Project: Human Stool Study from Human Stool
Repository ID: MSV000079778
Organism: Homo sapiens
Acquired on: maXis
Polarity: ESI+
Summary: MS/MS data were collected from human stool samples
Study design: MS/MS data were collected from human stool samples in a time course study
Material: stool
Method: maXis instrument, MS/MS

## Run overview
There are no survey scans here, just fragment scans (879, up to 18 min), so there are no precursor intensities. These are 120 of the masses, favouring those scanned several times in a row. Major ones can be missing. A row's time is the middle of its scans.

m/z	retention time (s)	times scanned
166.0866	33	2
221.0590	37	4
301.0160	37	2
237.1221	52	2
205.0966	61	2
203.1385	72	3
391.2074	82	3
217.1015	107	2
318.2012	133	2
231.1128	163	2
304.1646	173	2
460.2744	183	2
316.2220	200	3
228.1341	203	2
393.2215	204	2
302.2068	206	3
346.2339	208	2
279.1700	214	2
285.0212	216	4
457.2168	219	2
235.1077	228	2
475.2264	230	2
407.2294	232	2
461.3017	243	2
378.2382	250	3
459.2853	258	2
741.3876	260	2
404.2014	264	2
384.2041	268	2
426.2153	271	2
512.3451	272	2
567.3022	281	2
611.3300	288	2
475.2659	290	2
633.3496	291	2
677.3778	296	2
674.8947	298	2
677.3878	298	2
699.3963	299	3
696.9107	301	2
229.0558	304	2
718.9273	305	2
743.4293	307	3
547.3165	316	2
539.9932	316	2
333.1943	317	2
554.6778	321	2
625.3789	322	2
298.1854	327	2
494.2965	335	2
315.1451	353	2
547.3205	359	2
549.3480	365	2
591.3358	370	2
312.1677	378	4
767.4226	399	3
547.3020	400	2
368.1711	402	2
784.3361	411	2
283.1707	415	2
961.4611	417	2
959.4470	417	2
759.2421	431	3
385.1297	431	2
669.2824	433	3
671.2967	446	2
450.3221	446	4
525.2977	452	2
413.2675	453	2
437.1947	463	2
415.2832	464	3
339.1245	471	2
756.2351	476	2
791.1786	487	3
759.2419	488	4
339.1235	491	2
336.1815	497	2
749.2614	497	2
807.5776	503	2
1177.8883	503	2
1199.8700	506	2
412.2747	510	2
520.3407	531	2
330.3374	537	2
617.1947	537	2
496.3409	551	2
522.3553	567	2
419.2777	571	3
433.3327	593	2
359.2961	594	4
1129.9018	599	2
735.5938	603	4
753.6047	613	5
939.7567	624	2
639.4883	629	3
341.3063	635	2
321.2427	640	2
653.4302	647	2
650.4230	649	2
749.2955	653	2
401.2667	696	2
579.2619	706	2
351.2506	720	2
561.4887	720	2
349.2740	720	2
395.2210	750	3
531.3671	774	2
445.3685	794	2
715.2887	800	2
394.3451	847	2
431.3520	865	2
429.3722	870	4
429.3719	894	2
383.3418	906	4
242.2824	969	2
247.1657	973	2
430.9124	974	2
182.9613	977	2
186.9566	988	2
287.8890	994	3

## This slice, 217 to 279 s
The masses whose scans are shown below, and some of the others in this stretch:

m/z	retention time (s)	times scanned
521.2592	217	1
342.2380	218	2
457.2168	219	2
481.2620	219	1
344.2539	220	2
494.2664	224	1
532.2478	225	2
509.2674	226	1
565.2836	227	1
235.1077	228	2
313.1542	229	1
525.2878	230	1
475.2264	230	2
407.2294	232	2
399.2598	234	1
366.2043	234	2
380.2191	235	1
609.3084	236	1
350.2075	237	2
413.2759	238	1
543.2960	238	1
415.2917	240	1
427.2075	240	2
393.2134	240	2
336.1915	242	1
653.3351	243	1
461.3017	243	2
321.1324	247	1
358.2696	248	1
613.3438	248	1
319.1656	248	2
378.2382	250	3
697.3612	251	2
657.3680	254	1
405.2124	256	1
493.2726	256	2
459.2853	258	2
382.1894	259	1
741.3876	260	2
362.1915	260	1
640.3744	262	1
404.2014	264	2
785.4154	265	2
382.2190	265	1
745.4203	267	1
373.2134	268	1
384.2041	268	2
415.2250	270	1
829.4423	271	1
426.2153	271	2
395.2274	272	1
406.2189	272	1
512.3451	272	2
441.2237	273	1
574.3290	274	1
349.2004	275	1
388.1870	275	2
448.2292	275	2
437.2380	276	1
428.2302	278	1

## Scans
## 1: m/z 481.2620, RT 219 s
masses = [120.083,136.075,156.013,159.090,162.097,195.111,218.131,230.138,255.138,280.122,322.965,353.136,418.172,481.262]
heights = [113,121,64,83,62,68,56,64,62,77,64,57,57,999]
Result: Ion formula probably C20H42NaO11+. Another ion of the same compound would help confirm this.

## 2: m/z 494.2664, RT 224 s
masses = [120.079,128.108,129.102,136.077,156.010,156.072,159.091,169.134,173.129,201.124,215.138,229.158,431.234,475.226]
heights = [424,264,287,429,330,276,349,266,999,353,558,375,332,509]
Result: Fragments with one fitting formula: 136.077 C8H10NO+. No formula scored well. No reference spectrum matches.

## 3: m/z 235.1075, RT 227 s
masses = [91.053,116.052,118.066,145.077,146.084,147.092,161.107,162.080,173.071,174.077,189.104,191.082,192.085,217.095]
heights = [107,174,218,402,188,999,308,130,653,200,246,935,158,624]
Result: [M+H]+ of C12H14N2O3; best candidate, uncertain: 4-(2-hydroxyethyl)-6,7-dimethyl-1H-quinoxaline-2,3-dione, Cc1cc2[nH]c(=O)c(=O)n(CCO)c2cc1C. Estimated probability 0.55.
Candidates for C12H14N2O3 [M+H]+, with the chance of each: 4-(2-hydroxyethyl)-6,7-dimethyl-1H-quinoxaline-2,3-dione, Cc1cc2[nH]c(=O)c(=O)n(CCO)c2cc1C 0.55; other 0.45
Peak formulas, by exact mass: 118.066 C8H8N+; 145.077 C9H9N2+ (loss of C3H6O3); 146.084 C9H10N2+•; 147.092 C9H11N2+ (loss of C3H4O3); 161.107 C10H13N2+ (loss of C2H2O3); 162.080 C9H10N2O+•; 173.071 C10H9N2O+ (loss of C2H6O2); 189.104 C11H13N2O+ (loss of CH2O2); 191.082 C10H11N2O2+ (loss of C2H4O)

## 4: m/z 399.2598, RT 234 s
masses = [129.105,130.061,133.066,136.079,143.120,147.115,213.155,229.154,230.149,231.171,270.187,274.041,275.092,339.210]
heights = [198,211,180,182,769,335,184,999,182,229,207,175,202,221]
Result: No formula scored well. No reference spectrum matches.

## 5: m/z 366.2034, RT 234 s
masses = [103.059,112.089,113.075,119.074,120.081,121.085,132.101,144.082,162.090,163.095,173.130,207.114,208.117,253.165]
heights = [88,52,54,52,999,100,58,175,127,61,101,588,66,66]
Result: C18H28N3O5+; most likely C18H27N3O5 as [M+H]+. No structure assigned. Estimated probability 0.94. Likely class: Polypeptides.
Candidates for C18H27N3O5 [M+H]+, with the chance of each: Ser-Phe-Leu, CC(C)CC(NC(=O)C(Cc1ccccc1)NC(=O)C(N)CO)C(=O)O 0.23; Ser-Phe-Ile, CCC(C)C(NC(=O)C(Cc1ccccc1)NC(=O)C(N)CO)C(=O)O 0.15; other 0.62
Peak formulas, by exact mass: 120.081 C8H10N+; 144.082 C10H10N+; 173.130 C8H17N2O2+; 207.114 C11H15N2O2+

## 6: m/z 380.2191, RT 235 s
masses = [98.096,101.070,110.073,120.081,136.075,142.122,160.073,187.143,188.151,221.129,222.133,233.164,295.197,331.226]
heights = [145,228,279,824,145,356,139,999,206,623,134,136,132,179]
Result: Ion formula probably C19H30N3O5+. This scan alone may not settle the call.

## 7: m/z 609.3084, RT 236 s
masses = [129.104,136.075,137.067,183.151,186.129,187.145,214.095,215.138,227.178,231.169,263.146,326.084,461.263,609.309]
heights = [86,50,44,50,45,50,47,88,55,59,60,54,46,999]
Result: Ion formula probably C26H50NaO14+. Another ion of the same compound would help confirm this.

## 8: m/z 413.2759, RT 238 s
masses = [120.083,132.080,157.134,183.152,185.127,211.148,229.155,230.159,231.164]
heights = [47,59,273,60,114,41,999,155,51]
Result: C20H37N4O5+; most likely C20H36N4O5 as [M+H]+. No structure assigned. Estimated probability 0.79.
Peak formulas, by exact mass: 157.134 C8H17N2O+; 211.148 C16H19+; 229.155 C11H21N2O3+

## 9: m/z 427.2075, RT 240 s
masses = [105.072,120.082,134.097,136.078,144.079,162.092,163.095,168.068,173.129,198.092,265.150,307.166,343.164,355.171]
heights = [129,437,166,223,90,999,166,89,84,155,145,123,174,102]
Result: Fragments with one fitting formula: 134.097 C9H12N+, 120.082 C8H10N+. No formula scored well. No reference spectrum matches.

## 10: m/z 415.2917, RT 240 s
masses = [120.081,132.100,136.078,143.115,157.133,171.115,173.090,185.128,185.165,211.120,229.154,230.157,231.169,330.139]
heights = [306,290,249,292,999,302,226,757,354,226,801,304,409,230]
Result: Ion formula probably C20H39N4O5+. This scan alone may not settle the call.

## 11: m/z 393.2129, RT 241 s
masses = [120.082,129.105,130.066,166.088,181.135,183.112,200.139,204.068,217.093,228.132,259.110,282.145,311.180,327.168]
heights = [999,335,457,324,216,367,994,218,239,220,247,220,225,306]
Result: Ion formula probably C19H29N4O5+. Estimated probability 0.80.
Candidates for C19H28N4O5 [M+H]+, with the chance of each: Gln-Val-Phe, CC(C)C(NC(=O)C(N)CCC(N)=O)C(=O)NC(Cc1ccccc1)C(=O)O 0.21; Asn-Ile-Phe, CCC(C)C(NC(=O)C(N)CC(N)=O)C(=O)NC(Cc1ccccc1)C(=O)O 0.04; Phe-Gln-Val, CC(C)C(NC(=O)C(CCC(N)=O)NC(=O)C(N)Cc1ccccc1)C(=O)O 0.03; other 0.72
Peak formulas, by exact mass: 120.082 C8H10N+; 130.066 C9H8N+; 166.088 C9H12NO2+; 181.135 C10H17N2O+; 204.068 C11H10NO3+; 217.093 C7H13N4O4+; 259.110 C14H15N2O3+; 282.145 C13H20N3O4+; 327.168 C14H23N4O5+ (loss of C5H6)

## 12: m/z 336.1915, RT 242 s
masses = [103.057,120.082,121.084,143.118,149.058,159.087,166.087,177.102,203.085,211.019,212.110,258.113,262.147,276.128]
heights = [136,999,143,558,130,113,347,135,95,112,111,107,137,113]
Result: C17H26N3O4+; most likely C17H25N3O4 as [M+H]+. No structure assigned. This scan alone may not settle the call. Estimated probability 0.73.
Candidates for C17H25N3O4 [M+H]+, with the chance of each: Gly-Leu-Phe, CC(C)CC(NC(=O)CN)C(=O)NC(Cc1ccccc1)C(=O)O 0.17; Val-Ala-Phe, CC(NC(=O)C(N)C(C)C)C(=O)NC(Cc1ccccc1)C(=O)O 0.09; Ala-Val-Phe, CC(N)C(=O)NC(C(=O)NC(Cc1ccccc1)C(=O)O)C(C)C 0.06; Leu-Gly-Phe, CC(C)CC(N)C(=O)NCC(=O)NC(Cc1ccccc1)C(=O)O 0.04; Gly-Ile-Phe, CCC(C)C(NC(=O)CN)C(=O)NC(Cc1ccccc1)C(=O)O 0.03; other 0.61
Peak formulas, by exact mass: 120.082 C8H10N+; 143.118 C7H15N2O+; 149.058 C4H9N2O4+; 166.087 C9H12NO2+; 177.102 C10H13N2O+; 258.113 C15H16NO3+

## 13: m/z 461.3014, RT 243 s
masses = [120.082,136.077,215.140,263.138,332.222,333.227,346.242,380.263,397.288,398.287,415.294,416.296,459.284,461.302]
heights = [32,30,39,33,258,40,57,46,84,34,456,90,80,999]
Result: Precursor loses CH2O2 + H2O to 397.288. Fragments with one fitting formula: 136.077 C8H10NO+, 120.082 C8H10N+. No formula scored well. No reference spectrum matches.

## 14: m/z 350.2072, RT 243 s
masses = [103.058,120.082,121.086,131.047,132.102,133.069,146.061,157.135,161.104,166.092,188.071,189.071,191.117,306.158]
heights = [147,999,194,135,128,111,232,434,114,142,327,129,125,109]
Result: C18H28N3O4+; most likely C18H27N3O4 as [M+H]+. No structure assigned. This scan alone may not settle the call. Estimated probability 0.75.
Candidates for C18H27N3O4 [M+H]+, with the chance of each: Ala-Leu-Phe, CC(C)CC(NC(=O)C(C)N)C(=O)NC(Cc1ccccc1)C(=O)O 0.05; CCC(NC(=O)C(N)C(C)C)C(=O)NC(Cc1ccccc1)C(=O)O (in silico) 0.04; Ala-Ile-Phe, CCC(C)C(NC(=O)C(C)N)C(=O)NC(Cc1ccccc1)C(=O)O 0.03; other 0.88
Peak formulas, by exact mass: 120.082 C8H10N+; 132.102 C6H14NO2+; 146.061 C9H8NO+; 157.135 C8H17N2O+; 188.071 C11H10NO2+; 306.158 C16H22N2O4+•

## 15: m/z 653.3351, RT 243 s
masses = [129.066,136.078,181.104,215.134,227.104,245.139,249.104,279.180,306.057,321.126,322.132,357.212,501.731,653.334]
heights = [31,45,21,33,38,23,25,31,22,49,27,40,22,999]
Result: Ion formula probably C28H54NaO15+. Another ion of the same compound would help confirm this.

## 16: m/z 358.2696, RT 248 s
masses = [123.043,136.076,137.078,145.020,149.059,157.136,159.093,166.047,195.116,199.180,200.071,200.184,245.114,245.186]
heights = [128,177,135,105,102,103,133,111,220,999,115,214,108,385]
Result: Ion formula probably C18H36N3O4+. This scan alone may not settle the call. Estimated probability 0.55.
Candidates for C18H35N3O4 [M+H]+, with the chance of each: Leu-leu-leu, CC(C)CC(N)C(=O)NC(CC(C)C)C(=O)NC(CC(C)C)C(=O)O 0.12; Ile-Ile-Ile, CCC(C)C(N)C(=O)NC(C(=O)NC(C(=O)O)C(C)CC)C(C)CC 0.06; Leu-Ile-Ile, CCC(C)C(NC(=O)C(NC(=O)C(N)CC(C)C)C(C)CC)C(=O)O 0.04; other 0.78
Peak formulas, by exact mass: 123.043 C5H5N3O+•; 136.076 C8H10NO+; 159.093 C10H11N2+; 199.180 C11H23N2O+; 245.186 C12H25N2O3+

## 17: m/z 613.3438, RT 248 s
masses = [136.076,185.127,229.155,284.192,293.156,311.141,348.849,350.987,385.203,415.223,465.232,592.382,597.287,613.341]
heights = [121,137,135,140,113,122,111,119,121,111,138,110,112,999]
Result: Ion formula probably C26H54NaO14+. Another ion of the same compound would help confirm this.

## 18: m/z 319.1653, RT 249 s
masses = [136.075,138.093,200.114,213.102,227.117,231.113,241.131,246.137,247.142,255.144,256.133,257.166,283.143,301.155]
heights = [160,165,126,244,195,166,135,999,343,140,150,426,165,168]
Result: Ion formula probably C17H23N2O4+. Estimated probability 0.71.
Peak formulas, by exact mass: 138.093 C8H12NO+; 213.102 C13H13N2O+; 227.117 C11H17NO4+•; 231.113 C13H15N2O2+ (loss of C4H8O2); 241.131 C12H19NO4+•; 246.137 C14H18N2O2+•; 257.166 C16H21N2O+ (loss of CH2O3); 301.155 C17H21N2O3+ (loss of H2O)

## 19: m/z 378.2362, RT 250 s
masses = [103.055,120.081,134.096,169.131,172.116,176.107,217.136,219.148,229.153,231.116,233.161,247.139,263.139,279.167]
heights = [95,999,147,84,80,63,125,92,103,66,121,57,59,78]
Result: Fragments with one fitting formula: 120.081 C8H10N+, 103.055 C8H7+. No formula scored well. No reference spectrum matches.

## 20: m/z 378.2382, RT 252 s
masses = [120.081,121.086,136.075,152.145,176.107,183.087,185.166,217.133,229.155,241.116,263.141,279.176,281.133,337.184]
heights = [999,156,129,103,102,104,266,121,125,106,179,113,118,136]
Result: C20H32N3O4+; most likely C20H31N3O4 as [M+H]+. No structure assigned. This scan alone may not settle the call. Estimated probability 0.80.
Candidates for C20H31N3O4 [M+H]+, with the chance of each: Phe-Val-Ile, CCC(C)C(NC(=O)C(NC(=O)C(N)Cc1ccccc1)C(C)C)C(=O)O 0.18; Val-Phe-Ile, CCC(C)C(NC(=O)C(Cc1ccccc1)NC(=O)C(N)C(C)C)C(=O)O 0.07; Phe-Ile-Val, CCC(C)C(NC(=O)C(N)Cc1ccccc1)C(=O)NC(C(=O)O)C(C)C 0.05; Phe-Val-Leu, CC(C)CC(NC(=O)C(NC(=O)C(N)Cc1ccccc1)C(C)C)C(=O)O 0.03; other 0.67
Peak formulas, by exact mass: 120.081 C8H10N+; 136.075 C8H10NO+; 152.145 C10H18N+; 176.107 C11H14NO+; 185.166 C10H21N2O+; 217.133 C13H17N2O+; 229.155 C11H21N2O3+; 263.141 C14H19N2O3+; 279.176 C18H21N3+•

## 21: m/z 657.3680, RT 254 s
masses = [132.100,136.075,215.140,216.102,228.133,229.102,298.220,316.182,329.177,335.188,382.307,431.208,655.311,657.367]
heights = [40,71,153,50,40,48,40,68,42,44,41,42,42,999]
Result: Ion formula probably C28H58NaO15+. Another ion of the same compound would help confirm this.

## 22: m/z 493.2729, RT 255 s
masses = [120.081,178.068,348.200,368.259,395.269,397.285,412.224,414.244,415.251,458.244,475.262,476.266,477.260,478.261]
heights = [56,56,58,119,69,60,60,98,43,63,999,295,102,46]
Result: Precursor loses H2O to 475.262. Fragments with one fitting formula: 120.081 C8H10N+. No formula scored well. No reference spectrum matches.

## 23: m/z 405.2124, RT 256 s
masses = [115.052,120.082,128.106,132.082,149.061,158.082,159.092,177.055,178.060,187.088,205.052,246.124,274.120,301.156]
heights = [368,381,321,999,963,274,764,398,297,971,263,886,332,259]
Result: Fragments with one fitting formula: 132.082 C9H10N+, 120.082 C8H10N+. No formula scored well. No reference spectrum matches.

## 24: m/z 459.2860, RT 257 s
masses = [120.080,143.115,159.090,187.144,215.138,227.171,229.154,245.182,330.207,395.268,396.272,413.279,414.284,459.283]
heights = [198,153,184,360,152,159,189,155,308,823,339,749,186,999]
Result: Precursor loses CH2O2 to 413.279. No formula scored well. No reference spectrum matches.

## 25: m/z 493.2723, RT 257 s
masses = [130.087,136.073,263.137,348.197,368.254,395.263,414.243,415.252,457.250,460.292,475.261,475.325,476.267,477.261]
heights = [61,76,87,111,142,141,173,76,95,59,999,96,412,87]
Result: Ion formula probably C29H37N2O5+. Estimated probability 0.55.
Candidates for C29H38N2O6 [M+H-H2O]+, with the chance of each: Maltophilin, CCC1CC2CC3C4CC=CC(=O)NCCC(O)C5NC(=O)C(=C(O)C=CC4CC(=O)C3C2C1C)C5=O 0.14; other 0.86
Peak formulas, by exact mass: 130.087 C6H12NO2+; 348.197 C23H26NO2+; 368.254 C28H32+•; 414.243 C28H32NO2+ (loss of CH5NO3); 415.252 C25H35O5+ (loss of C4H2N2); 457.250 C29H33N2O3+ (loss of 2 H2O); 475.261 C29H35N2O4+ (loss of H2O)

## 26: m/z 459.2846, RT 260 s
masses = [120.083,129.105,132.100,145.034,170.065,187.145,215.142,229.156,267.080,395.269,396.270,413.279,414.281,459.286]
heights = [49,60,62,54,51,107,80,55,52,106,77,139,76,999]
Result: Precursor loses CH2O2 to 413.279, CH2O2 + H2O to 395.269. No formula scored well. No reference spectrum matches.

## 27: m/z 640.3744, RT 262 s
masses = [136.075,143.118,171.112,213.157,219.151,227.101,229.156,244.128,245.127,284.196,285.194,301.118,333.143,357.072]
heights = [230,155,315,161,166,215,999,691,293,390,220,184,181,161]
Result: No formula scored well. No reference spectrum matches.

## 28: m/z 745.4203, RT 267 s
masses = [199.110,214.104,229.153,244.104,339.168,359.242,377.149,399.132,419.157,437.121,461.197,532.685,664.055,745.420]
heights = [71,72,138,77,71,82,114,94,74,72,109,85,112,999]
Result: Ion formula probably C32H66NaO17+. This scan alone may not settle the call.

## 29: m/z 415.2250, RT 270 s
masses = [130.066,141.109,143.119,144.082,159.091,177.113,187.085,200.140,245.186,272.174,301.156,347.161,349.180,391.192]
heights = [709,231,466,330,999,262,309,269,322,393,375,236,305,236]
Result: Precursor loses C5H8 to 347.161. Fragments with one fitting formula: 144.082 C10H10N+, 143.119 C7H15N2O+, 130.066 C9H8N+. No formula scored well. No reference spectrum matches.

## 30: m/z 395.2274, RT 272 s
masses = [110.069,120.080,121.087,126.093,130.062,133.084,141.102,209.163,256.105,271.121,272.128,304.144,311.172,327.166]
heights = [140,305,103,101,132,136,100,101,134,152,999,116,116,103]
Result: Precursor loses C5H8 to 327.166. Fragments with one fitting formula: 126.093 C7H12NO+, 121.087 C5H13O3+. No formula scored well. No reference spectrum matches.

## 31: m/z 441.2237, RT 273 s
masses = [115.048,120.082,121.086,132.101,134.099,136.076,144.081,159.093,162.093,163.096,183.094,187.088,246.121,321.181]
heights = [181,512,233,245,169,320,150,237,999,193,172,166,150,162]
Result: Fragments with one fitting formula: 144.081 C10H10N+, 120.082 C8H10N+. No formula scored well. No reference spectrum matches.

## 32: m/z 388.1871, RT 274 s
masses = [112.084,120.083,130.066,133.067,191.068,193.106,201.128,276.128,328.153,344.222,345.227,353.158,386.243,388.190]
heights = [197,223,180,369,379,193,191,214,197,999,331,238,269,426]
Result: Ion formula C20H26N3O5+; adduct and structure open. This scan alone may not settle the call.

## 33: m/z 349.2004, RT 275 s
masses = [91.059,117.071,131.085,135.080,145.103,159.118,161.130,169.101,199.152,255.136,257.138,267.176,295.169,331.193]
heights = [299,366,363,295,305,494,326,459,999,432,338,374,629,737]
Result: C20H29O5+; most likely C20H28O5 as [M+H]+. No structure assigned.

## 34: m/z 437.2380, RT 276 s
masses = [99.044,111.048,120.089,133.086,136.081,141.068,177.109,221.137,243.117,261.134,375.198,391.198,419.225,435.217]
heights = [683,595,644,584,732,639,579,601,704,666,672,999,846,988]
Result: Ion formula probably C18H38NaO10+. This scan alone may not settle the call.

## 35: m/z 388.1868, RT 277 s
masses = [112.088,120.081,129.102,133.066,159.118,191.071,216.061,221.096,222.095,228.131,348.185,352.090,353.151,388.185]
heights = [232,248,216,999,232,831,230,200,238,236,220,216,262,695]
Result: Precursor loses H2O + NH3 to 353.151. Fragments with one fitting formula: 159.118 C12H15+, 120.081 C8H10N+. No formula scored well. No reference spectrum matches.

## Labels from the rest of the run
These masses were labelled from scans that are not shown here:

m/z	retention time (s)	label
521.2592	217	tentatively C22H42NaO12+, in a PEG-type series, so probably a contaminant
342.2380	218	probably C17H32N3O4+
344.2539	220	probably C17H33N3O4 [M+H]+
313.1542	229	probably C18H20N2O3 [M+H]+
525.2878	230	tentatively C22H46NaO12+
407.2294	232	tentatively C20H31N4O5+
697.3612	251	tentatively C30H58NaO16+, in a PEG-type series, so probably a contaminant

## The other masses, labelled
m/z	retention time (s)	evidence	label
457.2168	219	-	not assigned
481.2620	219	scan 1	tentatively C20H42NaO11+
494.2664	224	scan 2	not assigned
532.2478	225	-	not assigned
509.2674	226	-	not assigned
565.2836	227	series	probably an ethoxylated polymer, in a series with steps of C2H4O
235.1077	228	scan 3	tentatively 4-(2-hydroxyethyl)-6,7-dimethyl-1H-quinoxaline-2,3-dione, C12H14N2O3 [M+H]+
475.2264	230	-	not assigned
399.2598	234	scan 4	not assigned
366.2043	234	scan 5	probably C18H27N3O5 [M+H]+
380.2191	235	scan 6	tentatively C19H30N3O5+
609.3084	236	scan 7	tentatively C26H50NaO14+, in a PEG-type series, so probably a contaminant
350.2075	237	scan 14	probably C18H27N3O4 [M+H]+
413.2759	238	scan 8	probably C20H36N4O5 [M+H]+
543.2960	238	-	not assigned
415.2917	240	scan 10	tentatively C20H39N4O5+
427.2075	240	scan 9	not assigned
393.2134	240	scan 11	tentatively C19H29N4O5+
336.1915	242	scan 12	probably C17H25N3O4 [M+H]+
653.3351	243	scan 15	tentatively C28H54NaO15+, in a PEG-type series, so probably a contaminant
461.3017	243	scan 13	not assigned
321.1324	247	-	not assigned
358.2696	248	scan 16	tentatively C18H36N3O4+
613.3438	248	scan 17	tentatively C26H54NaO14+
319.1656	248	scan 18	tentatively C17H23N2O4+
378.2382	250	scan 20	probably C20H31N3O4 [M+H]+
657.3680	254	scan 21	tentatively C28H58NaO15+
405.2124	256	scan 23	not assigned
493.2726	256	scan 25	tentatively C29H37N2O5+
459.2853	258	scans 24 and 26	not assigned
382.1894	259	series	probably an ethoxylated polymer, in a series with steps of C2H4O
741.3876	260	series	probably an ethoxylated polymer, in a series with steps of C2H4O
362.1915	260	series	probably an ethoxylated polymer, in a series with steps of C2H4O
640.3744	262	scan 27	not assigned
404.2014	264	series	probably an ethoxylated polymer, in a series with steps of C2H4O
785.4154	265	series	probably an ethoxylated polymer, in a series with steps of C2H4O
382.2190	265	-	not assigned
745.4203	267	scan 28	tentatively C32H66NaO17+
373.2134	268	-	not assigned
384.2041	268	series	probably an ethoxylated polymer, in a series with steps of C2H4O
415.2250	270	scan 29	not assigned
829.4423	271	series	probably an ethoxylated polymer, in a series with steps of C2H4O
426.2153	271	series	probably an ethoxylated polymer, in a series with steps of C2H4O
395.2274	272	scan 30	not assigned
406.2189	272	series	probably an ethoxylated polymer, in a series with steps of C2H4O
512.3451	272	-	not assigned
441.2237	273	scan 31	not assigned
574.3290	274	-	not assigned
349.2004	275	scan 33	probably C20H28O5 [M+H]+
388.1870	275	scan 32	probably C20H26N3O5+
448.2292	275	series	probably an ethoxylated polymer, in a series with steps of C2H4O
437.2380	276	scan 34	tentatively C18H38NaO10+
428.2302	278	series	probably an ethoxylated polymer, in a series with steps of C2H4O